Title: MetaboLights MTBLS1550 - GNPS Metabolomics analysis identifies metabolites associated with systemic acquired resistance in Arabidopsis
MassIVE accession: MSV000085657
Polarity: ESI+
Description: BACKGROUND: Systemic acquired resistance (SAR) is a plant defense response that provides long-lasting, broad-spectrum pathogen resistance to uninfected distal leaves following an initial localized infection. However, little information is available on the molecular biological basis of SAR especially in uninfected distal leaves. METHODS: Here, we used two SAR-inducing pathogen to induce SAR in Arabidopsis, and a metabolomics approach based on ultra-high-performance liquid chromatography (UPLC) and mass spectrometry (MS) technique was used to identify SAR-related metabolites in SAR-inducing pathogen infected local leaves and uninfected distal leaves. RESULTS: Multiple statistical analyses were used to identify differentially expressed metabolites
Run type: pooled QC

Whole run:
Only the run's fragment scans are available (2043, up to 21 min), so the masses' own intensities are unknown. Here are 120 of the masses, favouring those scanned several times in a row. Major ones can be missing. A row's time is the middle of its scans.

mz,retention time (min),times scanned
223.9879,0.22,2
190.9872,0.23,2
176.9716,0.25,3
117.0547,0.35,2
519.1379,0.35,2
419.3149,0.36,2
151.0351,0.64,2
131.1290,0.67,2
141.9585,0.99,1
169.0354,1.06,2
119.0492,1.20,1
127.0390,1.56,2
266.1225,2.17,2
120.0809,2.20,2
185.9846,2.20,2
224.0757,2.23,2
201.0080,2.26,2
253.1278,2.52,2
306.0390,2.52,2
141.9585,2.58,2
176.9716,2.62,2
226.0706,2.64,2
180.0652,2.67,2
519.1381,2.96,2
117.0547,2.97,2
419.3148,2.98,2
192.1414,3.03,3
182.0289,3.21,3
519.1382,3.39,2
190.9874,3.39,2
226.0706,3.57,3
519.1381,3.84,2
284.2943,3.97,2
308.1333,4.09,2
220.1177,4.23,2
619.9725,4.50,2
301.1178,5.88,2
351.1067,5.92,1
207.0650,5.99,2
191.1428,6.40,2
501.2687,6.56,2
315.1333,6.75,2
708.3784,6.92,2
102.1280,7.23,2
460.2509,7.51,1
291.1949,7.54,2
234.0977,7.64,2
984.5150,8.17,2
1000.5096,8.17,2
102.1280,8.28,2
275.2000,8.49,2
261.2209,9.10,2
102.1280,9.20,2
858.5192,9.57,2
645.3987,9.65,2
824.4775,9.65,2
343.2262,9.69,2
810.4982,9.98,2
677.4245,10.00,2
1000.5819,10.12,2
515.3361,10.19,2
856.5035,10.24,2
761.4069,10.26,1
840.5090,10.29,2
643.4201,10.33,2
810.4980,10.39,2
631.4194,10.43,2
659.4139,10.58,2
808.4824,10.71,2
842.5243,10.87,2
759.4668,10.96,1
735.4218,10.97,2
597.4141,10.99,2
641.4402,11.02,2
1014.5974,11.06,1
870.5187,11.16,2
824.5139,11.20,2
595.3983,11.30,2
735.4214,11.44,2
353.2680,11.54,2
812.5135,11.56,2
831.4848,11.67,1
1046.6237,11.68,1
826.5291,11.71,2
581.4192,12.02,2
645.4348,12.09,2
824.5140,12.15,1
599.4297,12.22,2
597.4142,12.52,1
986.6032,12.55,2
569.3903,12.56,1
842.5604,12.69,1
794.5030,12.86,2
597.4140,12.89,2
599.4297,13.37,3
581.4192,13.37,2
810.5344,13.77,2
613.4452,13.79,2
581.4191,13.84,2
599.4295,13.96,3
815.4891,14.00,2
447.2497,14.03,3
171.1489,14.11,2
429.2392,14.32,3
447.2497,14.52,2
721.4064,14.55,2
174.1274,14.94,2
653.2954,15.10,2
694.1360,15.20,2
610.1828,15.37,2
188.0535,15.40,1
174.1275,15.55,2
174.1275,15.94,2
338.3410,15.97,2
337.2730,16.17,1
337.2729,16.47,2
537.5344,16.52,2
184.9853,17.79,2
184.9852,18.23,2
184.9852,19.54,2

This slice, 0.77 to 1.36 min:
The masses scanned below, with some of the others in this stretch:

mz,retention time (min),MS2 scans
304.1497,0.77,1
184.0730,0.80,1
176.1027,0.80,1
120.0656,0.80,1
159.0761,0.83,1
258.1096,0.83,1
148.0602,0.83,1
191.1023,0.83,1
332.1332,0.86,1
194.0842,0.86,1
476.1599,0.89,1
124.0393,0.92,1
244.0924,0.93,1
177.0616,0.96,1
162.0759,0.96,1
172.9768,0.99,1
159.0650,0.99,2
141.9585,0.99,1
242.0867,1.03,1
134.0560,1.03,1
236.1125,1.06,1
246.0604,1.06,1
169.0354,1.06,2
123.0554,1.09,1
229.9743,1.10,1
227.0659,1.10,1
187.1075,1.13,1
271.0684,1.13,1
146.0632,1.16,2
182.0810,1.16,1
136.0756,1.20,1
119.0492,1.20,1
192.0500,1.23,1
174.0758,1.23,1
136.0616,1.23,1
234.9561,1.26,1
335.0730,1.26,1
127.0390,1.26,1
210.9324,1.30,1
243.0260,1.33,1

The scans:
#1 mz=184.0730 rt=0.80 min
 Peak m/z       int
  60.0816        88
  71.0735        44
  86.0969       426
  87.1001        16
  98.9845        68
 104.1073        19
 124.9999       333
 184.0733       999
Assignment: Phosphocholine, C5H15NO4P, [M]+, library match (level 2). SMILES C[N+](C)(C)CCOP(=O)(O)O Isomers are not excluded. Class: Organic nitrogen compounds / Organonitrogen compounds.
Fragment ions: 60.0816 = C3H10N+ protonated trimethylamine | 86.0969 = C5H12N+ (H3PO4 lost) | 98.9845 = H4O4P+ (C5H11N lost) | 104.1073 = C5H14NO+ choline | 124.9999 = C2H6O4P+ (C3H9N lost) | 184.0733 = precursor

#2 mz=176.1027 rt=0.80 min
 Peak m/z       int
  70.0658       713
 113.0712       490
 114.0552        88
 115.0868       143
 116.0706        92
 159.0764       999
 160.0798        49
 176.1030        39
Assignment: Citrulline, C6H13N3O3, [M+H]+, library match (level 2). SMILES NC(=O)NCCCC(N)C(=O)O A positional isomer or stereoisomer could give the same spectrum. Belongs to Carboxylic acids and derivatives.
Fragment ions: 70.0658 = C4H8N+ | 113.0712 = C5H9N2O+ (CH5NO2 lost) | 114.0552 = C5H8NO2+ (CH6N2O lost) | 115.0868 = C5H11N2O+ (CH3NO2 lost) | 116.0706 = C5H10NO2+ (piece *CCCC(N)C(=O)O) | 159.0764 = C6H11N2O3+ (NH3 lost) | 176.1030 = precursor

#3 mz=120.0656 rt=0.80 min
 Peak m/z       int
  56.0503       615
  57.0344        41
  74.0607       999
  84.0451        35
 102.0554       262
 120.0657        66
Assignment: Ion C4H10NO3+, likely [M+H]+ of C4H9NO3; structure open. Estimated probability 1.00. Class: Carboxylic acids and derivatives.
Possible structures for C4H9NO3 [M+H]+ (probability): threonine, CC(O)C(N)C(=O)O 0.16 | none of these 0.84
Fragment ions: 56.0503 = C3H6N+ (CH2O2 + H2O lost) | 57.0344 = C3H5O+ (CH5NO2 lost) | 74.0607 = C3H8NO+ (CH2O2 lost) | 102.0554 = C4H8NO2+ (H2O lost) | 120.0657 = precursor

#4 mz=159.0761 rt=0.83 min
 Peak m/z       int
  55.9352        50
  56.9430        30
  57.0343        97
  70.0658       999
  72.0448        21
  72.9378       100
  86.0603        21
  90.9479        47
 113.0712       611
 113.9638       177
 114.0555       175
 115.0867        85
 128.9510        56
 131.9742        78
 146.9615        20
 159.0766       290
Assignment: Comes out with scan 2, and together they fit one molecule, C6H13N3O3, as [M+H]+ there and [M+H-NH3]+ here. So this ion is probably C6H11N2O3+.
Fragment ions: 57.0343 = C3H5O+ | 70.0658 = C4H8N+ (C2H3NO3 lost) | 113.0712 = C5H9N2O+ (CH2O2 lost) | 114.0555 = C5H8NO2+ (CH3NO lost) | 115.0867 = C5H11N2O+ (CO2 lost) | 159.0766 = precursor

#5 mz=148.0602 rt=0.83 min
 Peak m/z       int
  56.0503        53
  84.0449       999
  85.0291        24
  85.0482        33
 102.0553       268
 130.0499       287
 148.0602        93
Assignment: Neutral formula C5H9NO4 ([M+H]+); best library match glutamic acid, SMILES NC(CCC(=O)O)C(=O)O. Regioisomers cannot be ruled out by MS2. Belongs to Organic acids and derivatives / Carboxylic acids and derivatives.
Fragment ions: 56.0503 = C3H6N+ (C2H4O4 lost) | 84.0449 = C4H6NO+ (CH2O2 + H2O lost) | 85.0291 = C4H5O2+ (CH5NO2 lost) | 102.0553 = C4H8NO2+ (CH2O2 lost) | 130.0499 = C5H8NO3+ (H2O lost) | 148.0602 = precursor

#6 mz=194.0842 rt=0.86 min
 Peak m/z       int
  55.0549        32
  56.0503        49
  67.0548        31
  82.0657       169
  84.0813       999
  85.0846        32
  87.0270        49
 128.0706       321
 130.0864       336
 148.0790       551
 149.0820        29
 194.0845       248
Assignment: Ion C7H16NO3S+, likely [M+H]+ of C7H15NO3S; structure open. Estimated probability 0.89. Class: Carboxylic acids and derivatives.
Fragment ions: 56.0503 = C3H6N+ | 82.0657 = C5H8N+ | 84.0813 = C5H10N+ | 87.0270 = C4H7S+ | 128.0706 = C6H10NO2+ | 130.0864 = C6H12NO2+ (CH4OS lost) | 148.0790 = C6H14NOS+ (CH2O2 lost) | 194.0845 = precursor

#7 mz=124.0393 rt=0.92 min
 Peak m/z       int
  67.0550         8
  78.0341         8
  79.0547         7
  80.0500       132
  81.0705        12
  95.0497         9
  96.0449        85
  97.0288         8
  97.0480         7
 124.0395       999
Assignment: Composition C6H6NO2+; not identified further. Estimated probability 1.00. Class: Pyridines and derivatives.
Fragment ions: 78.0341 = C5H4N+ (CH2O2 lost) | 80.0500 = C5H6N+ (CO2 lost) | 96.0449 = C5H6NO+ (CO lost) | 97.0288 = C5H5O2+ (HCN lost) | 124.0395 = precursor

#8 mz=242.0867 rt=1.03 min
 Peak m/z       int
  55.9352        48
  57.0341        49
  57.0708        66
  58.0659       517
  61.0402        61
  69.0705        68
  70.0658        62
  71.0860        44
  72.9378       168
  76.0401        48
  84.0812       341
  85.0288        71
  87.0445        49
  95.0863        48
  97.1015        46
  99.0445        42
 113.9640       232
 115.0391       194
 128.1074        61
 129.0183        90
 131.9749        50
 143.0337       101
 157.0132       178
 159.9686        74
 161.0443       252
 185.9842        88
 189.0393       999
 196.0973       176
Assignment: Composition C7H16NO8+; not identified further. Estimated probability 1.00.
Fragment ions: 57.0341 = C3H5O+ | 57.0708 = C4H9+ | 69.0705 = C5H9+ | 71.0860 = C5H11+ | 85.0288 = C4H5O2+ | 87.0445 = C4H7O2+ | 99.0445 = C5H7O2+ | 115.0391 = C5H7O3+ | 129.0183 = C5H5O4+ | 143.0337 = C6H7O4+ | 157.0132 = C6H5O5+ | 161.0443 = C6H9O5+ | 189.0393 = C7H9O6+ (2 H2O + NH3 lost)

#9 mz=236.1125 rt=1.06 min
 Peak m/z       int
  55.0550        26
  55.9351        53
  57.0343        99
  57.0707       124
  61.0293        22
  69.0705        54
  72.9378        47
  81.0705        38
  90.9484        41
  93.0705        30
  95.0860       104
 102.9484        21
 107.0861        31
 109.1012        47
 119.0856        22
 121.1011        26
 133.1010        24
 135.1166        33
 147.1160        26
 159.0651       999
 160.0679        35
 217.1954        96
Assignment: Composition C9H18NO6+; not identified further. Estimated probability 0.98.
Possible structures for C9H14O6 [M+NH4]+ (probability): triacetin, CC(=O)OCC(COC(C)=O)OC(C)=O 0.33 | none of these 0.67
Fragment ions: 57.0343 = C3H5O+ | 57.0707 = C4H9+ | 69.0705 = C5H9+ | 95.0860 = C7H11+ | 109.1012 = C8H13+ | 159.0651 = C7H11O4+ (C2H7NO2 lost)

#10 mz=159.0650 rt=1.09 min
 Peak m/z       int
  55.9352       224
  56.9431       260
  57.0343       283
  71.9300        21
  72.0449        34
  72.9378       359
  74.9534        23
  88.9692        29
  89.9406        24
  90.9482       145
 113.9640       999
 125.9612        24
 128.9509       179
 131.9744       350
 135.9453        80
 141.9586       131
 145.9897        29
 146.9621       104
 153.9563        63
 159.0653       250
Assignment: Composition C7H11O4+; not identified further. Possibly formed in the source. Much of the strong signal is not assigned to this ion.

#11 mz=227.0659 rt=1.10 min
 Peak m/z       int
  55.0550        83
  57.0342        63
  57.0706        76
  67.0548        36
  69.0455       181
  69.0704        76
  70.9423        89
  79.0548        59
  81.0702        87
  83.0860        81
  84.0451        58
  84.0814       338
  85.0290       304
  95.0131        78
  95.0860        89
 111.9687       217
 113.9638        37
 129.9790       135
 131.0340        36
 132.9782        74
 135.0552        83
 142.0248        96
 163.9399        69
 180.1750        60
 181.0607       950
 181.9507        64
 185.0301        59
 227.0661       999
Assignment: Composition C9H11N2O5+; not identified further. Estimated probability 0.94.
Fragment ions: 55.0550 = C4H7+ | 57.0342 = C3H5O+ | 69.0455 = C3H5N2+ | 69.0704 = C5H9+ | 79.0548 = C6H7+ | 81.0702 = C6H9+ | 83.0860 = C6H11+ | 84.0451 = C4H6NO+ | 85.0290 = C4H5O2+ | 95.0131 = C5H3O2+ | 95.0860 = C7H11+ | 135.0552 = C7H7N2O+ (C2H4O4 lost) | 181.0607 = C8H9N2O3+ (CH2O2 lost) | 227.0661 = precursor

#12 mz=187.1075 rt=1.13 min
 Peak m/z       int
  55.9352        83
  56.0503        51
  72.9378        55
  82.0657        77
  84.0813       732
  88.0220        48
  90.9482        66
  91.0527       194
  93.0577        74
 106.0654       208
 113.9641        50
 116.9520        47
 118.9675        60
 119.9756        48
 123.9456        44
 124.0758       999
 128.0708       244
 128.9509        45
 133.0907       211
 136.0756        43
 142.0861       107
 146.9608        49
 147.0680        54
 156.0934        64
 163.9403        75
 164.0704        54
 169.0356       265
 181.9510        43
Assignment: Ion C8H15N2O3+, likely [M+H]+ of C8H14N2O3; structure open. Estimated probability 0.88.
Possible structures for C8H14N2O3 [M+H]+ (probability): 2-amino-6-(2-oxoethenylamino)hexanoic acid, NC(CCCCNC=C=O)C(=O)O 0.10 | none of these 0.90
Fragment ions: 56.0503 = C3H6N+ | 82.0657 = C5H8N+ | 84.0813 = C5H10N+ | 106.0654 = C7H8N+ | 124.0758 = C7H10NO+ (CH5NO2 lost) | 128.0708 = C6H10NO2+ (C2H5NO lost) | 142.0861 = C7H12NO2+ (CH3NO lost)

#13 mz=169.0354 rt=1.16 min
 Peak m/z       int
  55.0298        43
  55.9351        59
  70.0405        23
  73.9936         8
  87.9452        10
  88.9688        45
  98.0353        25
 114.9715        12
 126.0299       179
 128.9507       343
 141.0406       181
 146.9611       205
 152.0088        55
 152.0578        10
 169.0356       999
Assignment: [M+H]+ of C5H4N4O3, probably Uric acid, O=c1[nH]c(=O)c2[nH]c(O)nc2[nH]1.

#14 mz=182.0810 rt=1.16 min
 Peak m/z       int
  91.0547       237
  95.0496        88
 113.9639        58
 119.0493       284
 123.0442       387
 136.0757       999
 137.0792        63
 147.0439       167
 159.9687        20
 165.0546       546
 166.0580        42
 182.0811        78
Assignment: Composition C9H12NO3+; not identified further. Estimated probability 1.00. Class: Carboxylic acids and derivatives.
Fragment ions: 91.0547 = C7H7+ (C2H5NO3 lost) | 95.0496 = C6H7O+ (C3H5NO2 lost) | 119.0493 = C8H7O+ (CH5NO2 lost) | 123.0442 = C7H7O2+ (C2H5NO lost) | 136.0757 = C8H10NO+ (CH2O2 lost) | 147.0439 = C9H7O2+ (H2O + NH3 lost) | 165.0546 = C9H9O3+ (NH3 lost) | 182.0811 = precursor

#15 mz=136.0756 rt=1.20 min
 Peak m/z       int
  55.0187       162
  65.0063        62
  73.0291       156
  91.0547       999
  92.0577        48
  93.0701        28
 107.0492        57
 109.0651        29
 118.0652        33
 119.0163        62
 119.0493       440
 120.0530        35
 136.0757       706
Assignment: Composition C8H10NO+; not identified further. Possibly formed in the source. Estimated probability 1.00.
Fragment ions: 55.0187 = C3H3O+ (C5H7N lost) | 91.0547 = C7H7+ (CH3NO lost) | 107.0492 = C7H7O+ (CH3N lost) | 119.0493 = C8H7O+ (NH3 lost) | 136.0757 = precursor

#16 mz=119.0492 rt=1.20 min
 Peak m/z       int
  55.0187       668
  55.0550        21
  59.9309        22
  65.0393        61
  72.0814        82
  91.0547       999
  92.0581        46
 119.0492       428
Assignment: Composition C8H7O+; not identified further. Possibly formed in the source. Estimated probability 0.99.
Fragment ions: 55.0187 = C3H3O+ (C5H4 lost) | 65.0393 = C5H5+ (C3H2O lost) | 91.0547 = C7H7+ (CO lost) | 119.0492 = precursor

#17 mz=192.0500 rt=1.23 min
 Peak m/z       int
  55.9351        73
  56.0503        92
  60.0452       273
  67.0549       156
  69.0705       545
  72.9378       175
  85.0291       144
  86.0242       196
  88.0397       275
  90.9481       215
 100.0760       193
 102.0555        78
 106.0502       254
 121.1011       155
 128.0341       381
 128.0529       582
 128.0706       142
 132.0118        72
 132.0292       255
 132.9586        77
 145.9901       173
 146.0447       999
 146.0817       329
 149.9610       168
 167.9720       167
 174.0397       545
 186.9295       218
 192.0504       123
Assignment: Composition C6H10NO6+; not identified further. Estimated probability 1.00. Class: Carboxylic acids and derivatives.
Possible structures for C6H9NO6 [M+H]+ (probability): Nitrilotriacetic acid, O=C(O)CN(CC(=O)O)CC(=O)O 0.36 | Carboxyglutamic acid, NC(CC(C(=O)O)C(=O)O)C(=O)O 0.13 | none of these 0.51
Fragment ions: 56.0503 = C3H6N+ | 60.0452 = C2H6NO+ | 67.0549 = C5H7+ | 85.0291 = C4H5O2+ | 86.0242 = C3H4NO2+ | 88.0397 = C3H6NO2+ | 102.0555 = C4H8NO2+ (C2H2O4 lost) | 106.0502 = C3H8NO3+ (C3H2O3 lost) | 128.0341 = C5H6NO3+ (CH2O2 + H2O lost) | 132.0292 = C4H6NO4+ (C2H4O2 lost) | 146.0447 = C5H8NO4+ (CH2O2 lost) | 174.0397 = C6H8NO5+ (H2O lost) | 192.0504 = precursor

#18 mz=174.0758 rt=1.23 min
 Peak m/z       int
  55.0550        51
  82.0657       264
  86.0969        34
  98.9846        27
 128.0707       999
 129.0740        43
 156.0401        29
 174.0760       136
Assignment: Ion C7H12NO4+, likely [M+H]+ of C7H11NO4; structure open. Estimated probability 0.96. Class: Carboxylic acids and derivatives.
Fragment ions: 55.0550 = C4H7+ | 82.0657 = C5H8N+ (C2H4O4 lost) | 128.0707 = C6H10NO2+ (CH2O2 lost) | 174.0760 = precursor

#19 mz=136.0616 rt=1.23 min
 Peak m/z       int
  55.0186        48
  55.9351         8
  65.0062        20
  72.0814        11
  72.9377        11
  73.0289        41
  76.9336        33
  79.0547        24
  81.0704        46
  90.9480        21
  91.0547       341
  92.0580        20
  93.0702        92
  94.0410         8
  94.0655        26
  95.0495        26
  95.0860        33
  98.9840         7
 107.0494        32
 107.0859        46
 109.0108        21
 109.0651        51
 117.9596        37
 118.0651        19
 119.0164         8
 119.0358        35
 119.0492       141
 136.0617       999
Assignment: Tentative composition C5H6N5+.

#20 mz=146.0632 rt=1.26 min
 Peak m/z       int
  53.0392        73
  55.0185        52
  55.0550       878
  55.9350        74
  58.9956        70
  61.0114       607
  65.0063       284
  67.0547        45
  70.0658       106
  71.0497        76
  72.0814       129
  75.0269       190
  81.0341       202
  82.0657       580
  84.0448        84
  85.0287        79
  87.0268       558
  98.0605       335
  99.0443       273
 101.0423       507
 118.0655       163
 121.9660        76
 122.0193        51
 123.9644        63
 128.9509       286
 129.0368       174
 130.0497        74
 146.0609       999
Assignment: Mass differences fit NH3 to 129.0368, CH3NO to 101.0423, CH4S to 98.0605. Low-mass fragments fit 98.0605 C5H8NO+, 84.0448 C4H6NO+, 82.0657 C5H8N+, 72.0814 C4H10N+, 71.0497 C4H7O+, 70.0658 C4H8N+, 67.0547 C5H7+, 55.0185 C3H3O+, 53.0392 C4H5+.

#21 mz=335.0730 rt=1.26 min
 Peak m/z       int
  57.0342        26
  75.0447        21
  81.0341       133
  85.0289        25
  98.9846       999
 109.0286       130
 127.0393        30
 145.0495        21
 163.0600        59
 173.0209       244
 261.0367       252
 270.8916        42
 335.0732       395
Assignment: Ion C9H20O11P+, likely [M+H]+ of C9H19O11P; structure open. Estimated probability 1.00. Class: Glycerophospholipids.
Possible structures for C9H19O11P [M+H]+ (probability): Glycerylphosphoinositol, O=P(O)(OCC(O)CO)OC1C(O)C(O)C(O)C(O)C1O 0.39 | O=P(O)(OCC(O)CO)OC1OC(CO)C(O)C(O)C1O 0.04 | O=P(O)(OC(CO)CO)OC1C(O)C(O)C(O)C(O)C1O (in silico) 0.03 | none of these 0.54
Fragment ions: 81.0341 = C5H5O+ | 98.9846 = H4O4P+ | 109.0286 = C6H5O2+ | 163.0600 = C6H11O5+ | 173.0209 = C3H10O6P+ | 261.0367 = C6H14O9P+ (C3H6O2 lost) | 335.0732 = precursor

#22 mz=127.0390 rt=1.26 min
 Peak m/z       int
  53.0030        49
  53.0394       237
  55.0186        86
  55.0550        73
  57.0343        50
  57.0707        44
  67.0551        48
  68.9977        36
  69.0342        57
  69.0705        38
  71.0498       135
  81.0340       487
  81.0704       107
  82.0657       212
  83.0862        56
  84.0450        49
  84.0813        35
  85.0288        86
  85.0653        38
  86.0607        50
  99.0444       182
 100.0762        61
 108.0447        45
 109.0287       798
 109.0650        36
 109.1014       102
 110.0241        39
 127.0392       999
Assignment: Composition C6H7O3+; not identified further. Possibly formed in the source. Estimated probability 0.98.
Fragment ions: 53.0030 = C3HO+ (C3H6O2 lost) | 53.0394 = C4H5+ (C2H2O3 lost) | 55.0186 = C3H3O+ (C3H4O2 lost) | 55.0550 = C4H7+ (C2O3 lost) | 57.0343 = C3H5O+ (C3H2O2 lost) | 68.9977 = C3HO2+ (C3H6O lost) | 69.0342 = C4H5O+ (C2H2O2 lost) | 71.0498 = C4H7O+ (C2O2 lost) | 81.0340 = C5H5O+ (CH2O2 lost) | 85.0288 = C4H5O2+ (C2H2O lost) | 99.0444 = C5H7O2+ (CO lost) | 109.0287 = C6H5O2+ (H2O lost) | 127.0392 = precursor

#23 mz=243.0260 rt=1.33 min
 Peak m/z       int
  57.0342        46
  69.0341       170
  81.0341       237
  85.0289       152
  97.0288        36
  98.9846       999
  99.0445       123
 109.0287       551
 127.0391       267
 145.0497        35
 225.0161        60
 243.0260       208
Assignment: Composition C6H12O8P+; not identified further. Estimated probability 1.00. Class: Organooxygen compounds.
Fragment ions: 57.0342 = C3H5O+ | 69.0341 = C4H5O+ | 81.0341 = C5H5O+ | 85.0289 = C4H5O2+ | 98.9846 = H4O4P+ | 99.0445 = C5H7O2+ | 109.0287 = C6H5O2+ | 127.0391 = C6H7O3+ | 225.0161 = C6H10O7P+ (H2O lost) | 243.0260 = precursor

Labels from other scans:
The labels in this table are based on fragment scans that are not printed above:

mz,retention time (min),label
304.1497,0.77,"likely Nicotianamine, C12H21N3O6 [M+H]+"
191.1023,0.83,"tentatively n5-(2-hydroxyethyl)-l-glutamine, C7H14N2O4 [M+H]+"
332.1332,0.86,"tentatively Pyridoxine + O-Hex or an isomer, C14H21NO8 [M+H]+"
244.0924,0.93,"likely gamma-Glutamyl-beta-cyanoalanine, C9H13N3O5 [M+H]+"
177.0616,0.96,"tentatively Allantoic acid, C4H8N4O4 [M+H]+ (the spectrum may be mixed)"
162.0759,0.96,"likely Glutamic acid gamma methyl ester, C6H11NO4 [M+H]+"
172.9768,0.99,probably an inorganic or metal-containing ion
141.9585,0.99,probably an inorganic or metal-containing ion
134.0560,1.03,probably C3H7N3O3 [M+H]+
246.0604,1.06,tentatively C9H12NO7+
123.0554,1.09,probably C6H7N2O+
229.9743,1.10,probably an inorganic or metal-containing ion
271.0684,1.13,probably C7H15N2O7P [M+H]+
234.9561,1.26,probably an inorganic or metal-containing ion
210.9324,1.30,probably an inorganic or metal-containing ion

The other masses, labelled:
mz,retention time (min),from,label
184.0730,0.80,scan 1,"putatively Phosphocholine, C5H15NO4P [M]+"
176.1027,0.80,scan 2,"putatively Citrulline, C6H13N3O3 [M+H]+"
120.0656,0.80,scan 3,probably C4H9NO3 [M+H]+
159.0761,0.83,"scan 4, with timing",probably [M+H-NH3]+ of the molecule that gives 176.1027 (putatively Citrulline)
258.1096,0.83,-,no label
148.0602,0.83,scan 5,"putatively glutamic acid, C5H9NO4 [M+H]+"
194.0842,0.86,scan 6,probably C7H15NO3S [M+H]+
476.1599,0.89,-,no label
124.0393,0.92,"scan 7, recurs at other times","C6H6NO2+ (perhaps background, or a peak's tail)"
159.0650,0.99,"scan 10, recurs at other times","probably C7H11O4+ (the spectrum may be mixed) (perhaps background, or a peak's tail)"
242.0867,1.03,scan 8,C7H16NO8+
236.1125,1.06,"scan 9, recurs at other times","C9H18NO6+ (perhaps background, or a peak's tail)"
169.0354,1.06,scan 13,"likely Uric acid, C5H4N4O3 [M+H]+"
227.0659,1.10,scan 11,C9H11N2O5+
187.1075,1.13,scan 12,probably C8H14N2O3 [M+H]+
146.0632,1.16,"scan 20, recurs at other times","no label (perhaps background, or a peak's tail)"
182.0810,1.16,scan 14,C9H12NO3+
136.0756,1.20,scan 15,C8H10NO+
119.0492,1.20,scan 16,C8H7O+
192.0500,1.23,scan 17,C6H10NO6+
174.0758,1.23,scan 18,probably C7H11NO4 [M+H]+
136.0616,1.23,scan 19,tentatively C5H6N5+
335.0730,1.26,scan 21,probably C9H19O11P [M+H]+
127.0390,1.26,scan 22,C6H7O3+
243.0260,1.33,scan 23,C6H12O8P+

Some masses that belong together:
- At 0.80 min, 2 masses probably come from one molecule, putatively Citrulline (C6H13N3O3): 176.1027 [M+H]+ and 159.0761 [M+H-NH3]+.